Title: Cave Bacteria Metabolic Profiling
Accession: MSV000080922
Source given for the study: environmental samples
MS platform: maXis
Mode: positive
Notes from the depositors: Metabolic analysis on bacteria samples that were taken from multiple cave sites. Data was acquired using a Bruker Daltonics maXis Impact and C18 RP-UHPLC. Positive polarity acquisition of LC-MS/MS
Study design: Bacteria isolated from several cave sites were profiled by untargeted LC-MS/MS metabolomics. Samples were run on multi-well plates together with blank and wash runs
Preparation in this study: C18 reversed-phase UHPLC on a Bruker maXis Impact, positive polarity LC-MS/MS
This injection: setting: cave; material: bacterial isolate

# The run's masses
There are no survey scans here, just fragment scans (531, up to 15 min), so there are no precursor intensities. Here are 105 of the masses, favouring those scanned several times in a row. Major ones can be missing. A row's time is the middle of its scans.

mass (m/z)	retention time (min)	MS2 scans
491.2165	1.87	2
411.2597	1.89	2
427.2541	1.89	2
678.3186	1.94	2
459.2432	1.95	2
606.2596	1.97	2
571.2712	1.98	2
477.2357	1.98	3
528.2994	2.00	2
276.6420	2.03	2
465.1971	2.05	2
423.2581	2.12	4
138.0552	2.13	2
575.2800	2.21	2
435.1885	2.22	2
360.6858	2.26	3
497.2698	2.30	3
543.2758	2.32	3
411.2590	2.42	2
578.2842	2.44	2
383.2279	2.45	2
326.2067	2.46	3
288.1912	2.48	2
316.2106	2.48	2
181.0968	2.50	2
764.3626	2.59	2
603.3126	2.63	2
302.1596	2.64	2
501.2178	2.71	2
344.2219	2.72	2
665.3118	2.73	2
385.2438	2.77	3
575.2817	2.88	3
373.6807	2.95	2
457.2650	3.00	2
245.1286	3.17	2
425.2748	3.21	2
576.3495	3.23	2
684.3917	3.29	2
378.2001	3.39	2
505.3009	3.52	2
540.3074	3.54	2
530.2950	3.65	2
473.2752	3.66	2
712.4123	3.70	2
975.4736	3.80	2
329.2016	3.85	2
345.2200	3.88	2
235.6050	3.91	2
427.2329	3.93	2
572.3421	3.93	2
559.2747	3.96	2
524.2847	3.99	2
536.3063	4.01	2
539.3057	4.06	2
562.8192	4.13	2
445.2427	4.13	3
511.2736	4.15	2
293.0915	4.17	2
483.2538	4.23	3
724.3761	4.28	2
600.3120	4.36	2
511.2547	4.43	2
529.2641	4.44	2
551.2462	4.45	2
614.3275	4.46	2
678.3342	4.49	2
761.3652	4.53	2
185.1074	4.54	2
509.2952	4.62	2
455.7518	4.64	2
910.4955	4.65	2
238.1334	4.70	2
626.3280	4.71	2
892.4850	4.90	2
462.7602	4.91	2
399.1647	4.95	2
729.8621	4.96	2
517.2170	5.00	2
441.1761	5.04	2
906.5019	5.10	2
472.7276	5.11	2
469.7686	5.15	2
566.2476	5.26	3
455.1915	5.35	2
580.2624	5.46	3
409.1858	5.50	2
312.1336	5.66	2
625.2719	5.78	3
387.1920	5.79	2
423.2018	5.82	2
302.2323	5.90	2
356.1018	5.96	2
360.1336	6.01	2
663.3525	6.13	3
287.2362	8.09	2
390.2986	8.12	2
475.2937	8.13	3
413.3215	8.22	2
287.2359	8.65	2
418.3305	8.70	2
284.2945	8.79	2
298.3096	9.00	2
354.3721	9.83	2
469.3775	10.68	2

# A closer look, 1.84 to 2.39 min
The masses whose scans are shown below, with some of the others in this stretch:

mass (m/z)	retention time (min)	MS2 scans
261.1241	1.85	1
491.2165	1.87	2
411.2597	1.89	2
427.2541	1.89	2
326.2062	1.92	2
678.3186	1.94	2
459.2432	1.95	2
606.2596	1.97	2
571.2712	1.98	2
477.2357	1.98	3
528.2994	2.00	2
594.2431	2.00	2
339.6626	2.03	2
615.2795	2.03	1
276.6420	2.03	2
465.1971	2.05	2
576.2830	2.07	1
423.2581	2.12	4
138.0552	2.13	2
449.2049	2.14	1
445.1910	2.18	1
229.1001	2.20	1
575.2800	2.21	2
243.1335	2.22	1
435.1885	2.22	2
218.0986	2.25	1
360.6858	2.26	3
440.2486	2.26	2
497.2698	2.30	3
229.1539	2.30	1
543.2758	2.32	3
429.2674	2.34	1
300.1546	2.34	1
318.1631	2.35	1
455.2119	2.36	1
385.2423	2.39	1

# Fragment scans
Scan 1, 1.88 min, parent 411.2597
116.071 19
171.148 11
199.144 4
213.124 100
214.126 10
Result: [M+H]+ of C20H34N4O5; probably CC(C)C(N)C(=O)NC(C(=O)N1CCCC1C(=O)N1CCCC1C(=O)O)C(C)C or a near isomer. Likely class: Polypeptides.
Peaks:
116.071 C5H10NO2+
171.148 C9H19N2O+
213.124 C10H17N2O3+

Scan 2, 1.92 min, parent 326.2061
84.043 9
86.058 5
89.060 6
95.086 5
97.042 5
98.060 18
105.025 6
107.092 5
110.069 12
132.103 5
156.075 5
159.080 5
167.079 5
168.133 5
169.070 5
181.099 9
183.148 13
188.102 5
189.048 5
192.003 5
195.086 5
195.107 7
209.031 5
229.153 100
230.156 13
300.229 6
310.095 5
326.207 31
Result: C16H28N3O4+; most likely C16H27N3O4 as [M+H]+. No structure assigned.
Peaks:
84.043 C4H6NO+
95.086 C7H11+
98.060 C5H8NO+
132.103 C6H14NO2+
156.075 C6H10N3O2+
159.080 C11H11O+
181.099 C9H13N2O2+
183.148 C10H19N2O+
188.102 C7H14N3O3+
229.153 C11H21N2O3+ (C5H7NO lost)
326.207 precursor
Possible structures for C16H27N3O4 [M+H]+ (probability):
Pro-Pro-Ile, CCC(C)C(NC(=O)C1CCCN1C(=O)C1CCCN1)C(=O)O, p=0.15
Pro-Pro-Leu, CC(C)CC(NC(=O)C1CCCN1C(=O)C1CCCN1)C(=O)O, p=0.07
CC(C)C(NC(=O)C1CCN(C(=O)C2CCCN2)CC1)C(=O)O, p=0.03
none of these, p=0.75

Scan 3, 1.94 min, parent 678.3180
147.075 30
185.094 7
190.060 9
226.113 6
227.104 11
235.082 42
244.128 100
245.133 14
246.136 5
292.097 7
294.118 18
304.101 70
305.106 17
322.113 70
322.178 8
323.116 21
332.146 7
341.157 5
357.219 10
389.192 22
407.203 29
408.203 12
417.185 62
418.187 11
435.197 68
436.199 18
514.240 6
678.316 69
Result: Ion formula probably C29H44N9O10+.
Peaks:
185.094 C8H13N2O3+
226.113 C5H16N5O5+
678.316 precursor

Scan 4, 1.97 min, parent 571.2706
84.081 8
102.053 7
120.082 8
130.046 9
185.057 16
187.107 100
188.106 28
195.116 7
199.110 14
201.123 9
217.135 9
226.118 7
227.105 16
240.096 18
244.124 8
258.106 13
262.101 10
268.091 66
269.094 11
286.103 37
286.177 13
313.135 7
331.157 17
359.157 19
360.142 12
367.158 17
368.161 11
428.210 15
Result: Ion formula probably C24H39N6O10+. Another ion of the same compound would help confirm this.
Peaks:
84.081 C5H10N+
120.082 C8H10N+
187.107 C8H15N2O3+
195.116 C15H15+
201.123 C9H17N2O3+
217.135 C13H17N2O+
226.118 C10H16N3O3+
244.124 C5H18N5O6+
286.103 C11H16N3O6+

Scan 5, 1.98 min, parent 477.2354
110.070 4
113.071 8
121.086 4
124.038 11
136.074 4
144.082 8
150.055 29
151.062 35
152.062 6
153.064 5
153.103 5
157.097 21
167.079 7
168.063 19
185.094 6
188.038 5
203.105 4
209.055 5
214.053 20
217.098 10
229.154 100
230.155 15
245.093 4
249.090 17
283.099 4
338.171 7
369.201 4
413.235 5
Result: C20H37N4O7S+; most likely C20H36N4O7S as [M+H]+. No structure assigned. Likely class: Polypeptides.
Peaks:
113.071 C5H9N2O+
121.086 C5H13O3+
124.038 C6H6NO2+
144.082 C10H10N+
150.055 C8H8NO2+
151.062 C6H7N4O+
153.103 C8H13N2O+
157.097 C7H13N2O2+
188.038 C7H10NO3S+
209.055 C9H9N2O4+
214.053 C9H12NO3S+
229.154 C11H21N2O3+
338.171 C16H24N3O5+
Possible structures for C20H36N4O7S [M+H]+ (probability):
CCC(C)C(NC(=O)C1CCCN1C(=O)C(CCS(C)=O)NC(=O)C(N)C(C)O)C(=O)O (in silico), p=0.08
CC(C)CC(NC(=O)C1CCCN1C(=O)C(CCS(C)=O)NC(=O)C(N)C(C)O)C(=O)O (in silico), p=0.03
none of these, p=0.89

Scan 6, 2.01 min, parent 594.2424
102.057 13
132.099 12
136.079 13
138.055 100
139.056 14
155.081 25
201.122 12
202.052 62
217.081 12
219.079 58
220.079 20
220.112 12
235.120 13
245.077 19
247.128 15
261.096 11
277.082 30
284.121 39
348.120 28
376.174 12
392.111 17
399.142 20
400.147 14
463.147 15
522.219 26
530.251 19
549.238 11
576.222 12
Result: C23H40N5O11S+; most likely C23H39N5O11S as [M+H]+. No structure assigned. This scan alone may not settle the call.
Peaks:
102.057 C4H8NO2+
136.079 C5H14NOS+
138.055 C7H8NO2+
155.081 C7H11N2O2+
220.079 C12H14NOS+
463.147 C17H27N4O9S+

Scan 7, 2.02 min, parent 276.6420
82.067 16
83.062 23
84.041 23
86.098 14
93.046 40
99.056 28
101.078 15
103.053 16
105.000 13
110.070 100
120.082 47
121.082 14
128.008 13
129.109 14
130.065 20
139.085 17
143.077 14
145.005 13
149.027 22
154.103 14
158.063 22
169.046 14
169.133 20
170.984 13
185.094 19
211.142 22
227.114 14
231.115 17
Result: Unknown.

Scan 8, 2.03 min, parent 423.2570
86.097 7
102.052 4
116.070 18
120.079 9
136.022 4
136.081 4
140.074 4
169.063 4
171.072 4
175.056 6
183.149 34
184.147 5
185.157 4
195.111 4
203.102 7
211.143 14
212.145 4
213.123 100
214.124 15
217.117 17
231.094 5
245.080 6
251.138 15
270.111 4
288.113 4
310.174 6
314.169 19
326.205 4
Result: Ion formula probably C21H35N4O5+. This scan alone may not settle the call.
Peaks:
86.097 C5H12N+
116.070 C5H10NO2+
120.079 C8H10N+
183.149 C10H19N2O+
203.102 C8H15N2O4+
213.123 C10H17N2O3+
217.117 C9H17N2O4+
231.094 C16H11N2+
270.111 C11H16N3O5+
310.174 C15H24N3O4+
314.169 C14H24N3O5+

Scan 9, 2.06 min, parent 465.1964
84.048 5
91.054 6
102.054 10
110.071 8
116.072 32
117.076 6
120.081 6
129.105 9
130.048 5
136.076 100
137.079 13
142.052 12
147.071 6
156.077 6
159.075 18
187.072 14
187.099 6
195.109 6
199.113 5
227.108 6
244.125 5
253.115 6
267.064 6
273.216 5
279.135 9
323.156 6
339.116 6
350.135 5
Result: C21H29N4O8+; most likely C21H28N4O8 as [M+H]+. No structure assigned. This scan alone may not settle the call.
Peaks:
91.054 C7H7+
102.054 C4H8NO2+
110.071 C5H8N3+
116.072 C5H10NO2+
120.081 C8H10N+
136.076 C8H10NO+
142.052 C6H8NO3+
156.077 C6H10N3O2+
159.075 C6H11N2O3+
187.072 C7H11N2O4+
195.109 C5H15N4O4+
199.113 C14H15O+
227.108 C15H15O2+
253.115 C7H17N4O6+
267.064 C11H11N2O6+
323.156 C11H23N4O7+
339.116 C15H19N2O7+
350.135 C16H20N3O6+

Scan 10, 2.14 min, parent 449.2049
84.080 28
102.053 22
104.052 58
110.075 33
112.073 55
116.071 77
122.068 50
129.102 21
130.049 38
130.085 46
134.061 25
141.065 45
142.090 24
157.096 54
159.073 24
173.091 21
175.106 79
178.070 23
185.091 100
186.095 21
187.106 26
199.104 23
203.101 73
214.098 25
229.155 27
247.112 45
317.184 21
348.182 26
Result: Ion formula probably C18H33N4O7S+.
Peaks:
84.080 C5H10N+
104.052 C4H10NS+
116.071 C5H10NO2+
129.102 C6H13N2O+
130.049 C5H8NO3+
130.085 C6H12NO2+
134.061 C8H8NO+
141.065 C6H9N2O2+
157.096 C7H13N2O2+
173.091 C7H13N2O3+
175.106 C7H15N2O3+
185.091 C8H13N2O3+
187.106 C8H15N2O3+
199.104 C4H15N4O5+
203.101 C8H15N2O4+
214.098 C12H12N3O+
229.155 C11H21N2O3+
247.112 C10H19N2O3S+
317.184 C13H25N4O5+
348.182 C16H30NO5S+
Possible structures for C18H32N4O7S [M+H]+ (probability):
CSCCC(NC(=O)C(NC(=O)C(N)C(C)O)C(C)O)C(=O)N1CCCC1C(=O)O, p=0.20
none of these, p=0.80

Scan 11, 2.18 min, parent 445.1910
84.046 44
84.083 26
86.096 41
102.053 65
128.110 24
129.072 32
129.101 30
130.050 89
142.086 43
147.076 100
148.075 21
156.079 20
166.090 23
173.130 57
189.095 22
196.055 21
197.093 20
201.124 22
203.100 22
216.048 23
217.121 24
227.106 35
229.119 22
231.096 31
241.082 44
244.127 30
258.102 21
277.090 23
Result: Low-mass fragments fit 102.053 C4H8NO2+, 86.096 C5H12N+, 84.083 C5H10N+. Possible markers: 86.096 (leucine or isoleucine immonium), 84.083 (lysine or pipecolate immonium). Ranked ion formulas (unconfirmed): C22H29N4O4S+, score 0.10.

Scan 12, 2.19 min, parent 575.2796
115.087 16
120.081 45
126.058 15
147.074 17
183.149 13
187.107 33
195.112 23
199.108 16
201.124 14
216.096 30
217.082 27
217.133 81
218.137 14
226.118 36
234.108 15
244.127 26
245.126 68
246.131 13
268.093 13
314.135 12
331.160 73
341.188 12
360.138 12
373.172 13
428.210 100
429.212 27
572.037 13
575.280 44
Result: [M+H]+ of C27H38N6O8; probably NC(=O)CCC(NC(=O)C1CCCN1C(=O)C1CCCN1C(=O)C(N)Cc1ccccc1)C(=O)NC(CO)C(=O)O or a near isomer. Likely class: Polypeptides.
Peaks:
115.087 C5H11N2O+
120.081 C8H10N+
183.149 C10H19N2O+
187.107 C8H15N2O3+
199.108 C9H15N2O3+
201.124 C9H17N2O3+
217.133 C13H17N2O+
226.118 C10H16N3O3+
234.108 C8H16N3O5+
268.093 C11H14N3O5+
360.138 C14H22N3O8+
575.280 precursor

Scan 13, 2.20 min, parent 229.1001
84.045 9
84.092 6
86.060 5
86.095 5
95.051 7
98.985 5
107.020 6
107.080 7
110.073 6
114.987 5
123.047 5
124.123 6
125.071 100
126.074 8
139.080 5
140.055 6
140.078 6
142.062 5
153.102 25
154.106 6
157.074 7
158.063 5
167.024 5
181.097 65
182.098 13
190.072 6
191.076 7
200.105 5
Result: Ion formula probably C10H17N2O2S+.
Peaks:
84.045 C4H6NO+
86.060 C4H8NO+
86.095 C5H12N+
107.080 C3H11N2O2+
123.047 C4H11O2S+
125.071 C6H9N2O+
140.055 C7H10NS+ (C3H7NO2 lost)
153.102 C8H13N2O+ (C2H4OS lost)
158.063 C7H12NOS+ (C3H5NO lost)
181.097 C9H13N2O2+ (CH4S lost)
Possible structures for C10H16N2O2S [M+H]+ (probability):
cyclo(methionylpropyl), CSCCC1NC(=O)C2CCCN2C1=O, p=0.38
none of these, p=0.62

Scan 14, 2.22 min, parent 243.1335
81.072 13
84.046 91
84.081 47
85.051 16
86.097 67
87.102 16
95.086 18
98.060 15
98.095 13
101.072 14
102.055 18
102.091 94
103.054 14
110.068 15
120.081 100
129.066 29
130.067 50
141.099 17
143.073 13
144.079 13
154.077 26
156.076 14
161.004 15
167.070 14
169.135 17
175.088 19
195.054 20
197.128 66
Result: Ion formula probably C11H19N2O4+. Likely class: Carboxylic acids and derivatives.
Peaks:
84.046 C4H6NO+
84.081 C5H10N+
86.097 C5H12N+
95.086 C7H11+
98.060 C5H8NO+
98.095 C6H12N+
101.072 C4H9N2O+
102.055 C4H8NO2+
102.091 C5H12NO+
103.054 C8H7+
120.081 C8H10N+
129.066 C5H9N2O2+
130.067 C9H8N+
144.079 C10H10N+
167.070 C9H11O3+ (C2H8N2O lost)
169.135 C9H17N2O+ (C2H2O3 lost)
175.088 C10H11N2O+
197.128 C10H17N2O2+ (CH2O2 lost)

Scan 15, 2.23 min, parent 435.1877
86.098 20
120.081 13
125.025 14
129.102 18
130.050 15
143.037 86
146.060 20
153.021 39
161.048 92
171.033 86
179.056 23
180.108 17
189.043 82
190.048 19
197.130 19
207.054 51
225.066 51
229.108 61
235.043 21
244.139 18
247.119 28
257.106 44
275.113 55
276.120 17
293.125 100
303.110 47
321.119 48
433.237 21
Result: Ion formula probably C20H27N4O7+. Another ion of the same compound would help confirm this.
Peaks:
86.098 C5H12N+
120.081 C8H10N+
125.025 C6H5O3+
129.102 C6H13N2O+
130.050 C5H8NO3+
146.060 C9H8NO+
197.130 C10H17N2O2+
207.054 C13H7N2O+
225.066 C13H9N2O2+
276.120 C10H18N3O6+
321.119 C14H17N4O5+

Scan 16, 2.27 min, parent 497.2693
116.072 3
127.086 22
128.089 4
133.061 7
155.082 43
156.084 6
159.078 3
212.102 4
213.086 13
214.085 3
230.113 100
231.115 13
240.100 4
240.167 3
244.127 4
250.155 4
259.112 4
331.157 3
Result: Tentatively CCC(C)C(NC(=O)C1CCCN1C(=O)CN)C(=O)N1CCCC1C(=O)NC(CC(N)=O)C(=O)O or a related isomer (C22H36N6O7, [M+H]+). Likely class: Polypeptides.
Peaks:
133.061 C4H9N2O3+
155.082 C7H11N2O2+
230.113 C9H16N3O4+
250.155 C13H20N3O2+

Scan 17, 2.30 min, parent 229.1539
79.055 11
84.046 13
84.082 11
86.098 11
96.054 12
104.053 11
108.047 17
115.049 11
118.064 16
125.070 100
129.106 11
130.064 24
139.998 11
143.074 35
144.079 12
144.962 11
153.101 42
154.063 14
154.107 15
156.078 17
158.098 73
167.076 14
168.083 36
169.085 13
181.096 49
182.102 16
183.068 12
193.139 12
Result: Ion formula probably C11H21N2O3+. This scan alone may not settle the call.
Peaks:
79.055 C6H7+
84.046 C4H6NO+
84.082 C5H10N+
115.049 C4H7N2O2+
118.064 C8H8N+
125.070 C6H9N2O+
130.064 C9H8N+
153.101 C8H13N2O+ (C3H8O2 lost)
158.098 C11H12N+
181.096 C9H13N2O2+

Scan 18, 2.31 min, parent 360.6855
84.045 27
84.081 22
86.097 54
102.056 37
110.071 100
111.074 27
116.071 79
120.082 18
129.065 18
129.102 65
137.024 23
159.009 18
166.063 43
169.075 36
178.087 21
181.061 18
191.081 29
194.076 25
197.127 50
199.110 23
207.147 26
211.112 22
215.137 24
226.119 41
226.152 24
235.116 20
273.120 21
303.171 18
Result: Low-mass fragments fit 116.071 C5H10NO2+, 102.056 C4H8NO2+, 86.097 C5H12N+, 84.081 C5H10N+, 84.045 C4H6NO+. Possible markers: 86.097 (leucine or isoleucine immonium), 84.081 (lysine or pipecolate immonium), 84.045 (glutamate or glutamine fragment).

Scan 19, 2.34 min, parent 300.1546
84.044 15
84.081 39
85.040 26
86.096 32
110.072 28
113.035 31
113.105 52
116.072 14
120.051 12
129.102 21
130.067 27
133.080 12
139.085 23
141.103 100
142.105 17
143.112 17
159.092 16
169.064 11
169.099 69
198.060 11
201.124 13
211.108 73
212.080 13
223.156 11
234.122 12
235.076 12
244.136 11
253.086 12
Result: Ion formula probably C13H22N3O5+. Likely class: Carboxylic acids and derivatives. This scan alone may not settle the call.
Peaks:
84.044 C4H6NO+
84.081 C5H10N+
85.040 C3H5N2O+
86.096 C5H12N+
110.072 C5H8N3+
113.035 C4H5N2O2+
116.072 C5H10NO2+
129.102 C6H13N2O+
130.067 C9H8N+
139.085 C7H11N2O+
141.103 C7H13N2O+
159.092 C10H11N2+
169.099 C8H13N2O2+
201.124 C9H17N2O3+ (C4H5NO2 lost)
211.108 C10H15N2O3+ (C3H7NO2 lost)
212.080 C12H10N3O+
234.122 C12H16N3O2+

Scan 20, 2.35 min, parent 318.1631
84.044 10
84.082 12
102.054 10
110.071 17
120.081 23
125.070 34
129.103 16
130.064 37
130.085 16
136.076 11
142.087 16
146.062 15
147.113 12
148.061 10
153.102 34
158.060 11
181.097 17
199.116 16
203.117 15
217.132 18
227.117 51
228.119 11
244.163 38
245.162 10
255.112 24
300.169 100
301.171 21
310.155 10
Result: Ion formula probably C13H24N3O6+. This scan alone may not settle the call.
Peaks:
84.044 C4H6NO+
84.082 C5H10N+
102.054 C4H8NO2+
110.071 C5H8N3+
120.081 C8H10N+
125.070 C6H9N2O+
129.103 C6H13N2O+
130.064 C9H8N+
130.085 C6H12NO2+
136.076 C8H10NO+
142.087 C7H12NO2+
146.062 C9H8NO+
147.113 C6H15N2O2+
148.061 C5H10NO4+
153.102 C8H13N2O+
158.060 C10H8NO+
181.097 C9H13N2O2+
203.117 C12H15N2O+
244.163 C11H22N3O3+ (C2H2O3 lost)

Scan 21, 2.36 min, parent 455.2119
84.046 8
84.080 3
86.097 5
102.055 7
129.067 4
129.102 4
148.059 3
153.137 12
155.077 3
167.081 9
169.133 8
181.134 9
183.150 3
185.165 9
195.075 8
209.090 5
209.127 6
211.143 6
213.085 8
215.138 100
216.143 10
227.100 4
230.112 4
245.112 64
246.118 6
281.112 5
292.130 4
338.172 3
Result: C20H31N4O8+; most likely C20H30N4O8 as [M+H]+. No structure assigned.
Peaks:
84.046 C4H6NO+
86.097 C5H12N+
102.055 C4H8NO2+
129.067 C5H9N2O2+
129.102 C6H13N2O+
153.137 C9H17N2+
167.081 C8H11N2O2+
169.133 C9H17N2O+
181.134 C10H17N2O+
185.165 C10H21N2O+
195.075 C9H11N2O3+
209.127 C11H17N2O2+
211.143 C11H19N2O2+
215.138 C10H19N2O3+
230.112 C9H16N3O4+
Possible structures for C20H30N4O8 [M+H]+ (probability):
CC(C)C(NC(=O)C1CCCN1C(=O)C(CCC(=O)O)NC(=O)C1CCC(=O)N1)C(=O)O (in silico), p=0.16
none of these, p=0.84

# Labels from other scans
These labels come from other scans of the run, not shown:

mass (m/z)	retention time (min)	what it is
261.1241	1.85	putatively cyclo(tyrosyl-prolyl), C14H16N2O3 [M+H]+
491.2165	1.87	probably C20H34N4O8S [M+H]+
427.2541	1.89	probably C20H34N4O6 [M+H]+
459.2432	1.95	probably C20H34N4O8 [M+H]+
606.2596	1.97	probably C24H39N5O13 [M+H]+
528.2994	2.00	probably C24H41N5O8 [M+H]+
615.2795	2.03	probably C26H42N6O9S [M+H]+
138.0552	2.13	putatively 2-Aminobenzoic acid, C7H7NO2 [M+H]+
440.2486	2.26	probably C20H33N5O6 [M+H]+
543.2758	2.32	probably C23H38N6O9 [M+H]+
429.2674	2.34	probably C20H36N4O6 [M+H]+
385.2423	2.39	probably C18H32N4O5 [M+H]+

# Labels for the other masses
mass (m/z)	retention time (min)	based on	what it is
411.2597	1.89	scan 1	likely CC(C)C(N)C(=O)NC(C(=O)N1CCCC1C(=O)N1CCCC1C(=O)O)C(C)C or an isomer, C20H34N4O5 [M+H]+
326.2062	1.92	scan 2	probably C16H27N3O4 [M+H]+
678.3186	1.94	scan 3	tentatively C29H44N9O10+
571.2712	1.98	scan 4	tentatively C24H39N6O10+
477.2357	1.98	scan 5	probably C20H36N4O7S [M+H]+
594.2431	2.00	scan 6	probably C23H39N5O11S [M+H]+
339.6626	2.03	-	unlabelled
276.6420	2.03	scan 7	unlabelled
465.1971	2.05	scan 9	probably C21H28N4O8 [M+H]+
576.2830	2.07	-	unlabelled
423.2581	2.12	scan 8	tentatively C21H35N4O5+
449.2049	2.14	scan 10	tentatively C18H33N4O7S+
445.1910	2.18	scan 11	unlabelled
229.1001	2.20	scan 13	tentatively C10H17N2O2S+
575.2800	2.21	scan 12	likely NC(=O)CCC(NC(=O)C1CCCN1C(=O)C1CCCN1C(=O)C(N)Cc1ccccc1)C(=O)NC(CO)C(=O)O or an isomer, C27H38N6O8 [M+H]+
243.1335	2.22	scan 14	tentatively C11H19N2O4+
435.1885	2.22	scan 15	tentatively C20H27N4O7+
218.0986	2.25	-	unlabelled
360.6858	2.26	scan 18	unlabelled
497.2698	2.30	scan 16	tentatively CCC(C)C(NC(=O)C1CCCN1C(=O)CN)C(=O)N1CCCC1C(=O)NC(CC(N)=O)C(=O)O or an isomer, C22H36N6O7 [M+H]+
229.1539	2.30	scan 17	tentatively C11H21N2O3+
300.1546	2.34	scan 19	tentatively C13H22N3O5+
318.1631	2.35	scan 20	tentatively C13H24N3O6+
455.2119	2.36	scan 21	probably C20H30N4O8 [M+H]+